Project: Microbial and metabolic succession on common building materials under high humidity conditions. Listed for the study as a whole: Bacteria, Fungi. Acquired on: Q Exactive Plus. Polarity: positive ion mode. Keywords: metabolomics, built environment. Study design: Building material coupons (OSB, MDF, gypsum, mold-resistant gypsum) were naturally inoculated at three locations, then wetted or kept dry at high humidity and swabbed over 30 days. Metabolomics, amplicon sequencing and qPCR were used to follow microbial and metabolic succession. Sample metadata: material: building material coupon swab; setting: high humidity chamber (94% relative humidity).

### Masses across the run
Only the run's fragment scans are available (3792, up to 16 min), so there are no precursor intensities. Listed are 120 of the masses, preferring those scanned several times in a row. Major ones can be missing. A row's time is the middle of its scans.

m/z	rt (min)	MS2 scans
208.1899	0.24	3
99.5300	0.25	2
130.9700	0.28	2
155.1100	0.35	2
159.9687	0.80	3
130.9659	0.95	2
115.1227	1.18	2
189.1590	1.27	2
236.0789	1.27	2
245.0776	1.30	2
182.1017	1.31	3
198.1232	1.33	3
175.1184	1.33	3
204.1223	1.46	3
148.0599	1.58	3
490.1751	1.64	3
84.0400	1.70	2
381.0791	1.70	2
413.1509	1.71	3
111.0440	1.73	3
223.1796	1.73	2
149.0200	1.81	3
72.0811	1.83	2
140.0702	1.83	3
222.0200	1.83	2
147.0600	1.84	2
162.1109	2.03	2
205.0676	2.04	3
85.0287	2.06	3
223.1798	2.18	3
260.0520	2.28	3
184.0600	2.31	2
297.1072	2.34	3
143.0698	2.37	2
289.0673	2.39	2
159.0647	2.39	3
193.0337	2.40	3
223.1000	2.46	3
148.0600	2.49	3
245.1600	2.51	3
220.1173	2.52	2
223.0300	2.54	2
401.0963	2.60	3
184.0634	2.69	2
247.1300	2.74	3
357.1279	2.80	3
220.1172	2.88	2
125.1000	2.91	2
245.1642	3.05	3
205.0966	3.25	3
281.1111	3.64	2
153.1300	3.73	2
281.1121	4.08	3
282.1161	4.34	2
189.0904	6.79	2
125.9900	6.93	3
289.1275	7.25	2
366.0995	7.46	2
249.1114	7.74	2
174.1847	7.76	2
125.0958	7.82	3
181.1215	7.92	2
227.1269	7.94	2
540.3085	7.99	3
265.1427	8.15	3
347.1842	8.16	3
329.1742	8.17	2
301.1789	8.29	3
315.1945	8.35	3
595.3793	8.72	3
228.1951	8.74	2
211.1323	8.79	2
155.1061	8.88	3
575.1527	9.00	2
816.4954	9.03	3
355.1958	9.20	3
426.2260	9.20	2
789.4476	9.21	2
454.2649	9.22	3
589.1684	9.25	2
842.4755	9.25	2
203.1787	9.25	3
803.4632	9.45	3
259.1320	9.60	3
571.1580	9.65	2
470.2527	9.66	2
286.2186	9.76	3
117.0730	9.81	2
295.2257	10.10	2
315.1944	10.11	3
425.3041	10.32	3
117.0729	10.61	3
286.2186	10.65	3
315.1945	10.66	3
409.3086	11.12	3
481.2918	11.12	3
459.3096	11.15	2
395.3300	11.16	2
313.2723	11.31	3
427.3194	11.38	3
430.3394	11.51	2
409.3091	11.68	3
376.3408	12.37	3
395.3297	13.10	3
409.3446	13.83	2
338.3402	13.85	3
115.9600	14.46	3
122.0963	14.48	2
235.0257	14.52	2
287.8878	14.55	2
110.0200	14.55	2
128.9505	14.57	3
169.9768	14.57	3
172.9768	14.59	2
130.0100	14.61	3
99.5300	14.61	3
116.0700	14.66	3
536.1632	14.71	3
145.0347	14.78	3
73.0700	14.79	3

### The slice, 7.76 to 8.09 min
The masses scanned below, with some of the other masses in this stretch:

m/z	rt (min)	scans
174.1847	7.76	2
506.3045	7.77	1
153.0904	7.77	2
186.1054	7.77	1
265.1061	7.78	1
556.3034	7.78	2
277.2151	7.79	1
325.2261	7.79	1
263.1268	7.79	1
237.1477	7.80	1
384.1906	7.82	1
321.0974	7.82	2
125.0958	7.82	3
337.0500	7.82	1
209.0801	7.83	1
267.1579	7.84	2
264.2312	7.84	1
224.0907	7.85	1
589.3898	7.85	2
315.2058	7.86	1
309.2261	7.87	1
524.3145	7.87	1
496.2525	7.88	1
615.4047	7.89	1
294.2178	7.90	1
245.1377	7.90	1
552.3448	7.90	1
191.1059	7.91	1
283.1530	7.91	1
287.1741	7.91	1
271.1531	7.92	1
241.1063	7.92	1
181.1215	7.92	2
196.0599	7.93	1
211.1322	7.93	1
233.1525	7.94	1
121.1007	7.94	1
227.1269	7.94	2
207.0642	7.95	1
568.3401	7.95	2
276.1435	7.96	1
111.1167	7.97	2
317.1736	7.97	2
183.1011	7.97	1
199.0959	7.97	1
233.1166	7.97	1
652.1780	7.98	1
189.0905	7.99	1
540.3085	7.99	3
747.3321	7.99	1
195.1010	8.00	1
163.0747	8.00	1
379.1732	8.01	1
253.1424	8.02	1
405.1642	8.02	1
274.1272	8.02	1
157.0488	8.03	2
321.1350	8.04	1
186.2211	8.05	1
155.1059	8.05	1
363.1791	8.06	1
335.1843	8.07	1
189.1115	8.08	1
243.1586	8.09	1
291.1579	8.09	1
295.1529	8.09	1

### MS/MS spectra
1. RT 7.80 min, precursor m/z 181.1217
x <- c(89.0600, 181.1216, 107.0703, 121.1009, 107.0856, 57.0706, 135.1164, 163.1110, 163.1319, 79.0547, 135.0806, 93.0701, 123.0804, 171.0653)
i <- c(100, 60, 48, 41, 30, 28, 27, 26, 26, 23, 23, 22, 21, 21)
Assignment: Ion C11H17O2+, likely [M+H]+ of C11H16O2; structure open. Confidence 0.77.
Chance of each structure for C11H16O2 [M+H]+: 5% Dihydroactinidiolide, CC1(C)CCCC2(C)OC(=O)C=C12 | 5% CC1=C(C)C2(C)CC(=O)OC2(C)C1 | 90% not listed
Fragment ions: 181.1216 = C11H17O2+ precursor | 163.1110 = C11H15O+ (H2O lost) | 135.1164 = C10H15+ (CH2O2 lost) | 135.0806 = C9H11O+ (C2H6O lost) | 123.0804 = C8H11O+ (C3H6O lost) | 121.1009 = C9H13+ (C2H4O2 lost) | 107.0856 = C8H11+ (C3H6O2 lost) | 93.0701 = C7H9+ (C4H8O2 lost) | 79.0547 = C6H7+ | 57.0706 = C4H9+

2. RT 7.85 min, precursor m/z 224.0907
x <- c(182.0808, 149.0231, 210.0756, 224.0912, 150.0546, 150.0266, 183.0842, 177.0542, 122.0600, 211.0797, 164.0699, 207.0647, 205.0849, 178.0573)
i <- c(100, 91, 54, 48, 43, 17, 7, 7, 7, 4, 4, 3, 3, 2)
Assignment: Ion C11H14NO4+, likely [M+H]+ of C11H13NO4; structure open. Confidence 0.93.
Fragment ions: 224.0912 = C11H14NO4+ precursor | 210.0756 = C10H12NO4+ (CH2 lost) | 182.0808 = C9H12NO3+ (C2H2O lost) | 177.0542 = C10H9O3+ (CH5NO lost) | 150.0546 = C8H8NO2+ (C3H6O2 lost) | 149.0231 = C8H5O3+ (C3H9NO lost) | 122.0600 = C7H8NO+

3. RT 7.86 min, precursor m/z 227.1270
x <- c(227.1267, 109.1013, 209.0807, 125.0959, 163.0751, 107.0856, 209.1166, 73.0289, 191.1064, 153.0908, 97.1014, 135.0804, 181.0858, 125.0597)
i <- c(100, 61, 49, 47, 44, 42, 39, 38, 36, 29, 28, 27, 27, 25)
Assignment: Ion C12H19O4+, likely [M+H]+ of C12H18O4; structure open. Confidence 0.84.
Fragment ions: 227.1267 = C12H19O4+ precursor | 209.1166 = C12H17O3+ (H2O lost) | 191.1064 = C12H15O2+ (2 H2O lost) | 181.0858 = C10H13O3+ (C2H6O lost) | 163.0751 = C10H11O2+ | 153.0908 = C9H13O2+ (C3H6O2 lost) | 135.0804 = C9H11O+ (C3H8O3 lost) | 125.0959 = C8H13O+ | 125.0597 = C7H9O2+ | 109.1013 = C8H13+ | 107.0856 = C8H11+ | 97.1014 = C7H13+ | 73.0289 = C3H5O2+

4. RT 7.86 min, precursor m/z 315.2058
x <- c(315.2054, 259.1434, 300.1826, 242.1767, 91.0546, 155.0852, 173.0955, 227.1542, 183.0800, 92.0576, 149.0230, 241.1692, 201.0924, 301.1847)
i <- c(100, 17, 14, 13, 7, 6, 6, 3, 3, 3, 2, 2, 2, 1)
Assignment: Best ion formula, uncertain: C19H27N2O2+. Confidence 0.65.
Fragment ions: 315.2054 = C19H27N2O2+ precursor | 300.1826 = C18H24N2O2+• | 259.1434 = C15H19N2O2+ (C4H8 lost) | 242.1767 = C16H22N2+• | 241.1692 = C16H21N2+ (C3H6O2 lost) | 227.1542 = C15H19N2+ (C4H8O2 lost) | 183.0800 = C13H11O+ | 173.0955 = C12H13O+ | 155.0852 = C12H11+ | 91.0546 = C7H7+

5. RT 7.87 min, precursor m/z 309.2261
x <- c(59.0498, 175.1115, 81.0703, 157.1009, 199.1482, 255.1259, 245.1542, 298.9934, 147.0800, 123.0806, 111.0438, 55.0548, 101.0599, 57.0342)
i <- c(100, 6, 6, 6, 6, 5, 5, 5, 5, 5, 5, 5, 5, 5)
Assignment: Tentatively PPG (5), CC(O)COC(C)COC(C)COC(C)COC(C)CO (C15H32O6, [M+H]+). Confidence 0.52.
Chance of each structure for C15H32O6 [M+H]+: 52% PPG (5), CC(O)COC(C)COC(C)COC(C)COC(C)CO | 9% CC(O)COC(C)COCC(C)OCC(C)OCC(C)O | 6% CC(O)COCC(C)OC(C)COCC(C)OC(C)CO | 33% not listed
Fragment ions: 157.1009 = C12H13+ | 147.0800 = C10H11O+ | 123.0806 = C8H11O+ | 111.0438 = C6H7O2+ | 101.0599 = C5H9O2+ | 81.0703 = C6H9+ | 59.0498 = C3H7O+ | 57.0342 = C3H5O+ | 55.0548 = C4H7+

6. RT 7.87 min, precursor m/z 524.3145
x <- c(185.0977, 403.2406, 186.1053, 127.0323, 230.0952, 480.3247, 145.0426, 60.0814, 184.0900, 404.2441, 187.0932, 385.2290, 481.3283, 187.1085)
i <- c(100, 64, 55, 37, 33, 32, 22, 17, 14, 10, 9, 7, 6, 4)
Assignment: Neutral losses: CO2 to 480.3247. Fragments with one fitting formula: 60.0814 C3H10N+. No confident formula. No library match.

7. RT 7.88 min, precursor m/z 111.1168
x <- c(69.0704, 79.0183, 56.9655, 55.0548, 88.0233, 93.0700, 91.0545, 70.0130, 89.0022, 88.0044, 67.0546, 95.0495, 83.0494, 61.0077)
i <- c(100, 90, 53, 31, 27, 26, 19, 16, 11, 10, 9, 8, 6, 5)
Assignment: Best ion formula, uncertain: C8H15+. This scan alone may not settle the call.

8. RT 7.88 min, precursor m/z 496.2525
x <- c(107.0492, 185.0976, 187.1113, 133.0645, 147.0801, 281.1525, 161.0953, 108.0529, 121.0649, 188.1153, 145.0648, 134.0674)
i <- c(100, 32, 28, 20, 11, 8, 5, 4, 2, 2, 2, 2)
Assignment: Tentatively OCC1OC(OC(CCc2ccc(O)cc2)CC(O)CCc2ccc(O)cc2)C(O)C(O)C1O or a related isomer (C25H34O9, [M+NH4]+). Confidence 0.50.
Fragment ions: 187.1113 = C13H15O+ | 161.0953 = C11H13O+ | 147.0801 = C10H11O+ | 133.0645 = C9H9O+ | 107.0492 = C7H7O+

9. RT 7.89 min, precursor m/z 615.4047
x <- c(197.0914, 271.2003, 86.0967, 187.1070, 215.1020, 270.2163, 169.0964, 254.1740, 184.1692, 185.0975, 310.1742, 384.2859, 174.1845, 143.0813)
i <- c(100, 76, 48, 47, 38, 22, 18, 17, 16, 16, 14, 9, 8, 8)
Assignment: Fragments with one fitting formula: 174.1845 C10H24NO+, 143.0813 C6H11N2O2+, 86.0967 C5H12N+. No confident formula. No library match.

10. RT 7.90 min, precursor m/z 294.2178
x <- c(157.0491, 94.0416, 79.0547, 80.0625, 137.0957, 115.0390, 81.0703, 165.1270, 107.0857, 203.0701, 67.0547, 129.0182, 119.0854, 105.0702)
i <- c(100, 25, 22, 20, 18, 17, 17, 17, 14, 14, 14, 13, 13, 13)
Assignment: Fragments with one fitting formula: 137.0957 C9H13O+, 119.0854 C9H11+, 107.0857 C8H11+, 105.0702 C8H9+, 81.0703 C6H9+, 79.0547 C6H7+, 67.0547 C5H7+. No confident formula. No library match.

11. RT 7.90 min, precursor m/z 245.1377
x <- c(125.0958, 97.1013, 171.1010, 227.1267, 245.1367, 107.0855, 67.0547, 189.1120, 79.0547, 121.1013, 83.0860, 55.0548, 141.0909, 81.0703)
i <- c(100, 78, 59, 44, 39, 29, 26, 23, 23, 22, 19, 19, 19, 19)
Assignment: Composition C12H21O5+; not identified further. This scan alone may not settle the call. Confidence 0.90.
Chance of each structure for C12H20O5 [M+H]+: 7% O=C(O)CCCCCCCC(=O)OCC1CO1 (in silico) | 93% not listed
Fragment ions: 245.1367 = C12H21O5+ precursor | 227.1267 = C12H19O4+ (H2O lost) | 189.1120 = C9H17O4+ (C3H4O lost) | 171.1010 = C9H15O3+ (C3H6O2 lost) | 141.0909 = C8H13O2+ | 125.0958 = C8H13O+ | 121.1013 = C9H13+ | 107.0855 = C8H11+ | 97.1013 = C7H13+ | 83.0860 = C6H11+ | 81.0703 = C6H9+ | 79.0547 = C6H7+ | 67.0547 = C5H7+ | 55.0548 = C4H7+

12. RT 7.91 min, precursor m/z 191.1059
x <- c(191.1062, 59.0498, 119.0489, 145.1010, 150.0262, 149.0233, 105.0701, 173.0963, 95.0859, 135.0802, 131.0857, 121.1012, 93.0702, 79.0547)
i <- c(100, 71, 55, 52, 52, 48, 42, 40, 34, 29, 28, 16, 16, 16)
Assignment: Comes out with scan 3, and together they fit one molecule, C12H18O4, as [M+H]+ there and [M+H-2H2O]+ here. So this ion is probably C12H15O2+.
Fragment ions: 191.1062 = C12H15O2+ precursor | 173.0963 = C12H13O+ (H2O lost) | 145.1010 = C11H13+ (CH2O2 lost) | 135.0802 = C9H11O+ (C3H4O lost) | 131.0857 = C10H11+ (C2H4O2 lost) | 121.1012 = C9H13+ (C3H2O2 lost) | 119.0489 = C8H7O+ (C4H8O lost) | 105.0701 = C8H9+ (C4H6O2 lost) | 95.0859 = C7H11+ (C5H4O2 lost) | 93.0702 = C7H9+ (C5H6O2 lost) | 79.0547 = C6H7+ | 59.0498 = C3H7O+

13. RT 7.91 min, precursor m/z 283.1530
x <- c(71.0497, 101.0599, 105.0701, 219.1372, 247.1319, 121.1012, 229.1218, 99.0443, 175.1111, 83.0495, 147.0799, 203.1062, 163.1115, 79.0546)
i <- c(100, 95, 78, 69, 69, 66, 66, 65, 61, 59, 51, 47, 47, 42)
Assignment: Ion C15H23O5+, likely [M+H]+ of C15H22O5; structure open. Confidence 0.91.
Fragment ions: 247.1319 = C15H19O3+ (2 H2O lost) | 229.1218 = C15H17O2+ (3 H2O lost) | 219.1372 = C14H19O2+ (CH2O2 + H2O lost) | 203.1062 = C13H15O2+ | 175.1111 = C12H15O+ | 163.1115 = C11H15O+ | 147.0799 = C10H11O+ | 121.1012 = C9H13+ | 105.0701 = C8H9+ | 101.0599 = C5H9O2+ | 99.0443 = C5H7O2+ | 83.0495 = C5H7O+ | 79.0546 = C6H7+ | 71.0497 = C4H7O+

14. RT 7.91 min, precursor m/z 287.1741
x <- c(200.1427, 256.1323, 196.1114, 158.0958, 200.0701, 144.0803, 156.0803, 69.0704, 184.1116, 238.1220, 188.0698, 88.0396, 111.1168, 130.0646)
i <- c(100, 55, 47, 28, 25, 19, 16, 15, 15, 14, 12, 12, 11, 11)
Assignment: Ion C17H23N2O2+, likely [M+H]+ of C17H22N2O2; structure open. Confidence 0.98.
Chance of each structure for C17H22N2O2 [M+H]+: 27% CNC(Cc1c[nH]c2cccc(CC=C(C)C)c12)C(=O)O | 5% CC(C)=CCC12CC(C(=O)O)N(C)C1Nc1ccccc12 (in silico) | 68% not listed
Fragment ions: 256.1323 = C16H18NO2+ (CH5N lost) | 238.1220 = C16H16NO+ | 200.1427 = C14H18N+ (C3H5NO2 lost) | 200.0701 = C12H10NO2+ (C5H13N lost) | 196.1114 = C14H14N+ (C3H9NO2 lost) | 188.0698 = C11H10NO2+ (C6H13N lost) | 184.1116 = C13H14N+ | 158.0958 = C11H12N+ | 156.0803 = C11H10N+ | 144.0803 = C10H10N+ | 130.0646 = C9H8N+ | 111.1168 = C8H15+ | 88.0396 = C3H6NO2+ | 69.0704 = C5H9+

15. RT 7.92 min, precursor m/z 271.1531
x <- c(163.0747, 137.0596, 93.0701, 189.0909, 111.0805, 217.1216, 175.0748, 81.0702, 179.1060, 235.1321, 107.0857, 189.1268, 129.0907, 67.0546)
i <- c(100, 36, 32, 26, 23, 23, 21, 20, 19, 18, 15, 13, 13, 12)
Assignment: Best ion formula, uncertain: C14H23O5+. Confidence 0.64.
Fragment ions: 235.1321 = C14H19O3+ (2 H2O lost) | 217.1216 = C14H17O2+ (3 H2O lost) | 189.1268 = C13H17O+ | 189.0909 = C12H13O2+ | 179.1060 = C11H15O2+ (C3H8O3 lost) | 175.0748 = C11H11O2+ | 137.0596 = C8H9O2+ | 129.0907 = C7H13O2+ | 111.0805 = C7H11O+ | 107.0857 = C8H11+ | 93.0701 = C7H9+ | 81.0702 = C6H9+ | 67.0546 = C5H7+

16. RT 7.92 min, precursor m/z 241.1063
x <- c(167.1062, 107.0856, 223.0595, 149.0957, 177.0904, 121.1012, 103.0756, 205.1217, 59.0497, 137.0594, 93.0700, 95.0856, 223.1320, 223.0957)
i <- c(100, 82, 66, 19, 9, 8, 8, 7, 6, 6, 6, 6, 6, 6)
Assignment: Ion C12H17O5+, likely [M+H]+ of C12H16O5; structure open. Confidence 0.93.
Fragment ions: 223.0957 = C12H15O4+ (H2O lost) | 177.0904 = C11H13O2+ (CH2O2 + H2O lost) | 167.1062 = C10H15O2+ (C2H2O3 lost) | 149.0957 = C10H13O+ (C2H4O4 lost) | 137.0594 = C8H9O2+ | 121.1012 = C9H13+ | 107.0856 = C8H11+ | 103.0756 = C5H11O2+ | 95.0856 = C7H11+ | 93.0700 = C7H9+ | 59.0497 = C3H7O+

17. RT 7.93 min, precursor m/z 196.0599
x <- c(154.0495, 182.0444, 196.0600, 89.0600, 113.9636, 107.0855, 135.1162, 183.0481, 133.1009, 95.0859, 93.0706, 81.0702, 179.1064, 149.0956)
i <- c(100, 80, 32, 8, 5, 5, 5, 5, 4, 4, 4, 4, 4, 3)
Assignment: Ion C9H10NO4+, likely [M+H]+ of C9H9NO4; structure open. Confidence 0.83.
Chance of each structure for C9H9NO4 [M+H]+: 31% COC(=O)c1cccc(C(=O)OC)n1 | 69% not listed
Fragment ions: 196.0600 = C9H10NO4+ precursor | 182.0444 = C8H8NO4+ (CH2 lost) | 154.0495 = C7H8NO3+ (C2H2O lost) | 93.0706 = C7H9+

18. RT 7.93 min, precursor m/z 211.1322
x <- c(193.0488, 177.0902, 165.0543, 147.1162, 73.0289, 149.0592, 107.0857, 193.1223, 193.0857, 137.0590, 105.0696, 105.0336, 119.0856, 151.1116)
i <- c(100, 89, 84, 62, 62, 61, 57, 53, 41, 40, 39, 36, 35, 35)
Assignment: Ion C12H19O3+, likely [M+H]+ of C12H18O3; structure open. Confidence 1.00.
Chance of each structure for C12H18O3 [M+H]+: 15% Jasmonic acid, CCC=CCC1C(=O)CCC1CC(=O)O | 85% not listed
Fragment ions: 193.1223 = C12H17O2+ (H2O lost) | 177.0902 = C11H13O2+ | 151.1116 = C10H15O+ (C2H4O2 lost) | 149.0592 = C9H9O2+ | 147.1162 = C11H15+ (CH2O2 + H2O lost) | 137.0590 = C8H9O2+ (C4H10O lost) | 119.0856 = C9H11+ (C3H8O3 lost) | 107.0857 = C8H11+ | 105.0696 = C8H9+ | 105.0336 = C7H5O+ | 73.0289 = C3H5O2+

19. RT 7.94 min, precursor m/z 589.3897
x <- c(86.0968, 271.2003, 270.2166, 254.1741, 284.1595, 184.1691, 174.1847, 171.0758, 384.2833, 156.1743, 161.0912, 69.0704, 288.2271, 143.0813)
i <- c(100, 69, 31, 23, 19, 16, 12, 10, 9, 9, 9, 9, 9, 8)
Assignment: Ion C27H53N6O8+, likely [M+H]+ of C27H52N6O8; structure open. Confidence 0.90.
Fragment ions: 288.2271 = C14H30N3O3+ | 284.1595 = C13H22N3O4+ | 270.2166 = C14H28N3O2+ | 254.1741 = C14H24NO3+ | 184.1691 = C11H22NO+ | 174.1847 = C10H24NO+ | 171.0758 = C7H11N2O3+ | 161.0912 = C6H13N2O3+ | 156.1743 = C10H22N+ | 143.0813 = C6H11N2O2+ | 86.0968 = C5H12N+ | 69.0704 = C5H9+

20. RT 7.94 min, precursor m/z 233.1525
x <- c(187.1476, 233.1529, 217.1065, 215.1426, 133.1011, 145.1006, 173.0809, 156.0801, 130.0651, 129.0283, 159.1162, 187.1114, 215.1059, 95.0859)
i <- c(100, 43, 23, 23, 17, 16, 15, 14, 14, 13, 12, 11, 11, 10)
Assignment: Composition C15H21O2+; not identified further. Confidence 1.00.
Chance of each structure for C15H20O2 [M+H]+: 10% C=C1C(=O)OC2CC3(C)CCCC(=C)C3CC12 | 4% Alloalantolactone, C=C1C(=O)OC2CC3(C)CCCC(C)=C3CC12 | 86% not listed
Fragment ions: 233.1529 = C15H21O2+ precursor | 215.1426 = C15H19O+ (H2O lost) | 187.1476 = C14H19+ (CH2O2 lost) | 187.1114 = C13H15O+ (C2H6O lost) | 159.1162 = C12H15+ (C3H6O2 lost) | 145.1006 = C11H13+ (C4H8O2 lost) | 133.1011 = C10H13+ | 95.0859 = C7H11+

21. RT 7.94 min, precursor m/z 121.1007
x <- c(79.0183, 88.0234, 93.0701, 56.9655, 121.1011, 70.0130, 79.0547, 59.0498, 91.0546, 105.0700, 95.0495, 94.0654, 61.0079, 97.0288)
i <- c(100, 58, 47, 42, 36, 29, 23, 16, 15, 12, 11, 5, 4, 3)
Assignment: Composition C9H13+; not identified further. This scan alone may not settle the call. Some main peaks are unassigned, so the spectrum may be mixed.

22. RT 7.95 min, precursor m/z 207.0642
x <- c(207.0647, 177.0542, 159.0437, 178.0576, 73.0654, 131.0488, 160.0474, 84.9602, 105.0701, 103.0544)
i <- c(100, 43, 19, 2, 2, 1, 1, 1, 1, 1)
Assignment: Composition C11H11O4+; not identified further. Confidence 1.00.
Fragment ions: 207.0647 = C11H11O4+ precursor | 177.0542 = C10H9O3+ (CH2O lost) | 159.0437 = C10H7O2+ (CH4O2 lost)

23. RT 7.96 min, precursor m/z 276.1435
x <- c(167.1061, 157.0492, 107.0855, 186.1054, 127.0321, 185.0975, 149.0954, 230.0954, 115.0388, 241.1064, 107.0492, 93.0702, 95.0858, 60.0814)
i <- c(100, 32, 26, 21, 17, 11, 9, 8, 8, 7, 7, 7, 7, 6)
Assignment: Best ion formula, uncertain: C12H22NO6+. Confidence 0.68.
Chance of each structure for C12H18O6 [M+NH4]+: 15% CC1(C(=O)O)CC(C)(C(=O)O)CC(C)(C(=O)O)C1 | 85% not listed
Fragment ions: 241.1064 = C12H17O5+ (H2O + NH3 lost) | 167.1061 = C10H15O2+ | 157.0492 = C7H9O4+ | 149.0954 = C10H13O+ | 115.0388 = C5H7O3+ | 107.0855 = C8H11+ | 107.0492 = C7H7O+ | 95.0858 = C7H11+ | 93.0702 = C7H9+ | 60.0814 = C3H10N+

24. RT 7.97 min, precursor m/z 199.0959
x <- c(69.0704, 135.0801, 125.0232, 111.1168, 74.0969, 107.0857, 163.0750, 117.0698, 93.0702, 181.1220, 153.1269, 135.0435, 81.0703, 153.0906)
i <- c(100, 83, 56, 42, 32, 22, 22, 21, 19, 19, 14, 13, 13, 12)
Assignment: Ion C10H15O4+, likely [M+H]+ of C10H14O4; structure open. Confidence 0.94.
Fragment ions: 163.0750 = C10H11O2+ (2 H2O lost) | 153.0906 = C9H13O2+ (CH2O2 lost) | 135.0801 = C9H11O+ (CH2O2 + H2O lost) | 135.0435 = C8H7O2+ | 125.0232 = C6H5O3+ (C4H10O lost) | 117.0698 = C9H9+ | 111.1168 = C8H15+ (C2O4 lost) | 107.0857 = C8H11+ (C2H4O4 lost) | 93.0702 = C7H9+ | 81.0703 = C6H9+ | 69.0704 = C5H9+

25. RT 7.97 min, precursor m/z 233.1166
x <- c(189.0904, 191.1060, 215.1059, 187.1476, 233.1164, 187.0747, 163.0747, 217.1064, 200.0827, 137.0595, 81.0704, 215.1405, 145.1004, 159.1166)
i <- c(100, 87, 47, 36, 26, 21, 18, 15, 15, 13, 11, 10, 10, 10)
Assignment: Composition C14H17O3+; not identified further. Confidence 1.00.
Fragment ions: 233.1164 = C14H17O3+ precursor | 215.1059 = C14H15O2+ (H2O lost) | 200.0827 = C13H12O2+• | 191.1060 = C12H15O2+ (C2H2O lost) | 189.0904 = C12H13O2+ (C2H4O lost) | 187.0747 = C12H11O2+ (C2H6O lost) | 163.0747 = C10H11O2+ (C4H6O lost) | 159.1166 = C12H15+ (C2H2O3 lost) | 145.1004 = C11H13+ (C3H4O3 lost) | 137.0595 = C8H9O2+ (C6H8O lost) | 81.0704 = C6H9+

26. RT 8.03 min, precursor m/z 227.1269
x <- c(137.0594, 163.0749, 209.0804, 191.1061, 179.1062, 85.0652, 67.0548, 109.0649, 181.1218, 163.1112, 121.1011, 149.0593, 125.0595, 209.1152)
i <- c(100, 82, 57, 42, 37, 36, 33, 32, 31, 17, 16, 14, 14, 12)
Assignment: Ion C12H19O4+, likely [M+H]+ of C12H18O4; structure open. Confidence 0.96.
Chance of each structure for C12H18O4 [M+H]+: 14% Phomopsiketone G, CCCC(O)C1OCC2=C1C(O)CCC2=O | 86% not listed
Fragment ions: 191.1061 = C12H15O2+ (2 H2O lost) | 181.1218 = C11H17O2+ (CH2O2 lost) | 179.1062 = C11H15O2+ (CH4O2 lost) | 163.1112 = C11H15O+ (CH2O2 + H2O lost) | 163.0749 = C10H11O2+ | 149.0593 = C9H9O2+ | 137.0594 = C8H9O2+ (C4H10O2 lost) | 125.0595 = C7H9O2+ | 121.1011 = C9H13+ | 109.0649 = C7H9O+ | 85.0652 = C5H9O+ | 67.0548 = C5H7+

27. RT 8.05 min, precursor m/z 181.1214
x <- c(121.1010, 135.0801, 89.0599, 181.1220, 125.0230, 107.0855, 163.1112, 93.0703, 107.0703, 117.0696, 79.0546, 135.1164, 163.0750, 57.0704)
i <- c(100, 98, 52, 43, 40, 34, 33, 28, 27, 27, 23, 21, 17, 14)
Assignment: Composition C11H17O2+; not identified further. Confidence 1.00.
Fragment ions: 181.1220 = C11H17O2+ precursor | 163.1112 = C11H15O+ (H2O lost) | 135.1164 = C10H15+ (CH2O2 lost) | 135.0801 = C9H11O+ (C2H6O lost) | 121.1010 = C9H13+ (C2H4O2 lost) | 117.0696 = C9H9+ | 107.0855 = C8H11+ (C3H6O2 lost) | 93.0703 = C7H9+ (C4H8O2 lost) | 79.0546 = C6H7+ | 57.0704 = C4H9+

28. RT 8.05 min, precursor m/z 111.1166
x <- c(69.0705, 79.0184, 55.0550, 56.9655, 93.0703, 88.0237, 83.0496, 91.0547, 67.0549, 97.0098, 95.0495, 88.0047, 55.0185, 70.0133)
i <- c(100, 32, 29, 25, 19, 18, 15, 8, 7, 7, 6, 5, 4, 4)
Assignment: Composition C8H15+; not identified further. This scan alone may not settle the call. Confidence 0.98.
Fragment ions: 69.0705 = C5H9+ (C3H6 lost) | 67.0549 = C5H7+ (C3H8 lost) | 55.0550 = C4H7+ (C4H8 lost)

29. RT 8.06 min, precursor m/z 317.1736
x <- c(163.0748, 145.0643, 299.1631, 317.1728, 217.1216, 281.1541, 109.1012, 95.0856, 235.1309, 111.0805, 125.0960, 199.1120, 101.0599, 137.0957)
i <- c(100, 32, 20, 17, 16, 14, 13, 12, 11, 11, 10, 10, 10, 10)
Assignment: Composition C19H25O4+; not identified further. Confidence 0.97.
Fragment ions: 317.1728 = C19H25O4+ precursor | 299.1631 = C19H23O3+ (H2O lost) | 281.1541 = C19H21O2+ (2 H2O lost) | 217.1216 = C14H17O2+ | 199.1120 = C14H15O+ | 163.0748 = C10H11O2+ | 145.0643 = C10H9O+ | 137.0957 = C9H13O+ | 125.0960 = C8H13O+ | 111.0805 = C7H11O+ | 109.1012 = C8H13+ | 101.0599 = C5H9O2+ | 95.0856 = C7H11+

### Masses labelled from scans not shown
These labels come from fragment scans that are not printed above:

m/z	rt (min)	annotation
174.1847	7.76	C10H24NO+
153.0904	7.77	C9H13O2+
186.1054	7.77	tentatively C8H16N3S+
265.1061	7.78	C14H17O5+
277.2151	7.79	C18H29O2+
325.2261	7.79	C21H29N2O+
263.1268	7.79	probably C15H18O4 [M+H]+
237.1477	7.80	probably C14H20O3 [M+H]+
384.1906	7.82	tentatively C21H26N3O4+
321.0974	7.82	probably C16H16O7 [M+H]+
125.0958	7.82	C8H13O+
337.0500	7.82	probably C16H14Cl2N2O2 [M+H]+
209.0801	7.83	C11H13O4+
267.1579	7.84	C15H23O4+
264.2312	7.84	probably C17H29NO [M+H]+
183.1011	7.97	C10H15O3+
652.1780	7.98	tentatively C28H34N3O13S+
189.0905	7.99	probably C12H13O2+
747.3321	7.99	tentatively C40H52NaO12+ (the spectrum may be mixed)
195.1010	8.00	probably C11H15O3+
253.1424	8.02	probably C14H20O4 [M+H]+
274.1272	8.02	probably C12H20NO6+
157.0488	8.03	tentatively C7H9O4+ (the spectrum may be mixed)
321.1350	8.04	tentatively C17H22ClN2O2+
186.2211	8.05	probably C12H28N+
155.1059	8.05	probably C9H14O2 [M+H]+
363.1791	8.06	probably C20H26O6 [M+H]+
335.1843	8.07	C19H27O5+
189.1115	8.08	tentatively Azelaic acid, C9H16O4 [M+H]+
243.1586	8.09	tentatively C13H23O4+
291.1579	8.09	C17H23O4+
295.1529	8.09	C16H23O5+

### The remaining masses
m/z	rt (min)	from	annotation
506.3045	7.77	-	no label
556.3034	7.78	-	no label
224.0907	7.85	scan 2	probably C11H13NO4 [M+H]+
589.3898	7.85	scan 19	probably C27H52N6O8 [M+H]+
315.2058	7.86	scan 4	tentatively C19H27N2O2+
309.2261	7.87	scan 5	tentatively PPG (5), C15H32O6 [M+H]+, usually a lab contaminant
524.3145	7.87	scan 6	no label
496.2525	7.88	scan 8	tentatively OCC1OC(OC(CCc2ccc(O)cc2)CC(O)CCc2ccc(O)cc2)C(O)C(O)C1O or an isomer, C25H34O9 [M+NH4]+
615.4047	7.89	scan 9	no label
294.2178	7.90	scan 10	no label
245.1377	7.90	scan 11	probably C12H21O5+
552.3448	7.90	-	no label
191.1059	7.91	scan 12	C12H15O2+
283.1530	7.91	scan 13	probably C15H22O5 [M+H]+
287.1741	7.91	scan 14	probably C17H22N2O2 [M+H]+
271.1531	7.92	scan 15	tentatively C14H23O5+
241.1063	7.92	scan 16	probably C12H16O5 [M+H]+
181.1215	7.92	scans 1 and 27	probably C11H16O2 [M+H]+
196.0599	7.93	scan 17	probably C9H9NO4 [M+H]+
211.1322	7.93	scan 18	probably C12H18O3 [M+H]+
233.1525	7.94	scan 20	C15H21O2+
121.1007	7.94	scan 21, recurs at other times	probably C9H13+ (the spectrum may be mixed) (perhaps background, or a peak's tail)
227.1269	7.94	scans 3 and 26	probably C12H18O4 [M+H]+
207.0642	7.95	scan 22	C11H11O4+
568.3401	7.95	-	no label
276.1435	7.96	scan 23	tentatively C12H22NO6+
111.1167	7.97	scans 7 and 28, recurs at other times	tentatively C8H15+ (perhaps background, or a peak's tail)
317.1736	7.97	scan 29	C19H25O4+
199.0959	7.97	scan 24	probably C10H14O4 [M+H]+
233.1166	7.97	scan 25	C14H17O3+
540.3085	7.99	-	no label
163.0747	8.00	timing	probably [M+H-2H2O]+ of the molecule that gives 199.0959 (C10H14O4)
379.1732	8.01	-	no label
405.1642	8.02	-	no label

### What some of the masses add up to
- At 7.97 min, 2 masses probably come from one molecule, C10H14O4: 199.0959 [M+H]+ and 163.0747 [M+H-2H2O]+.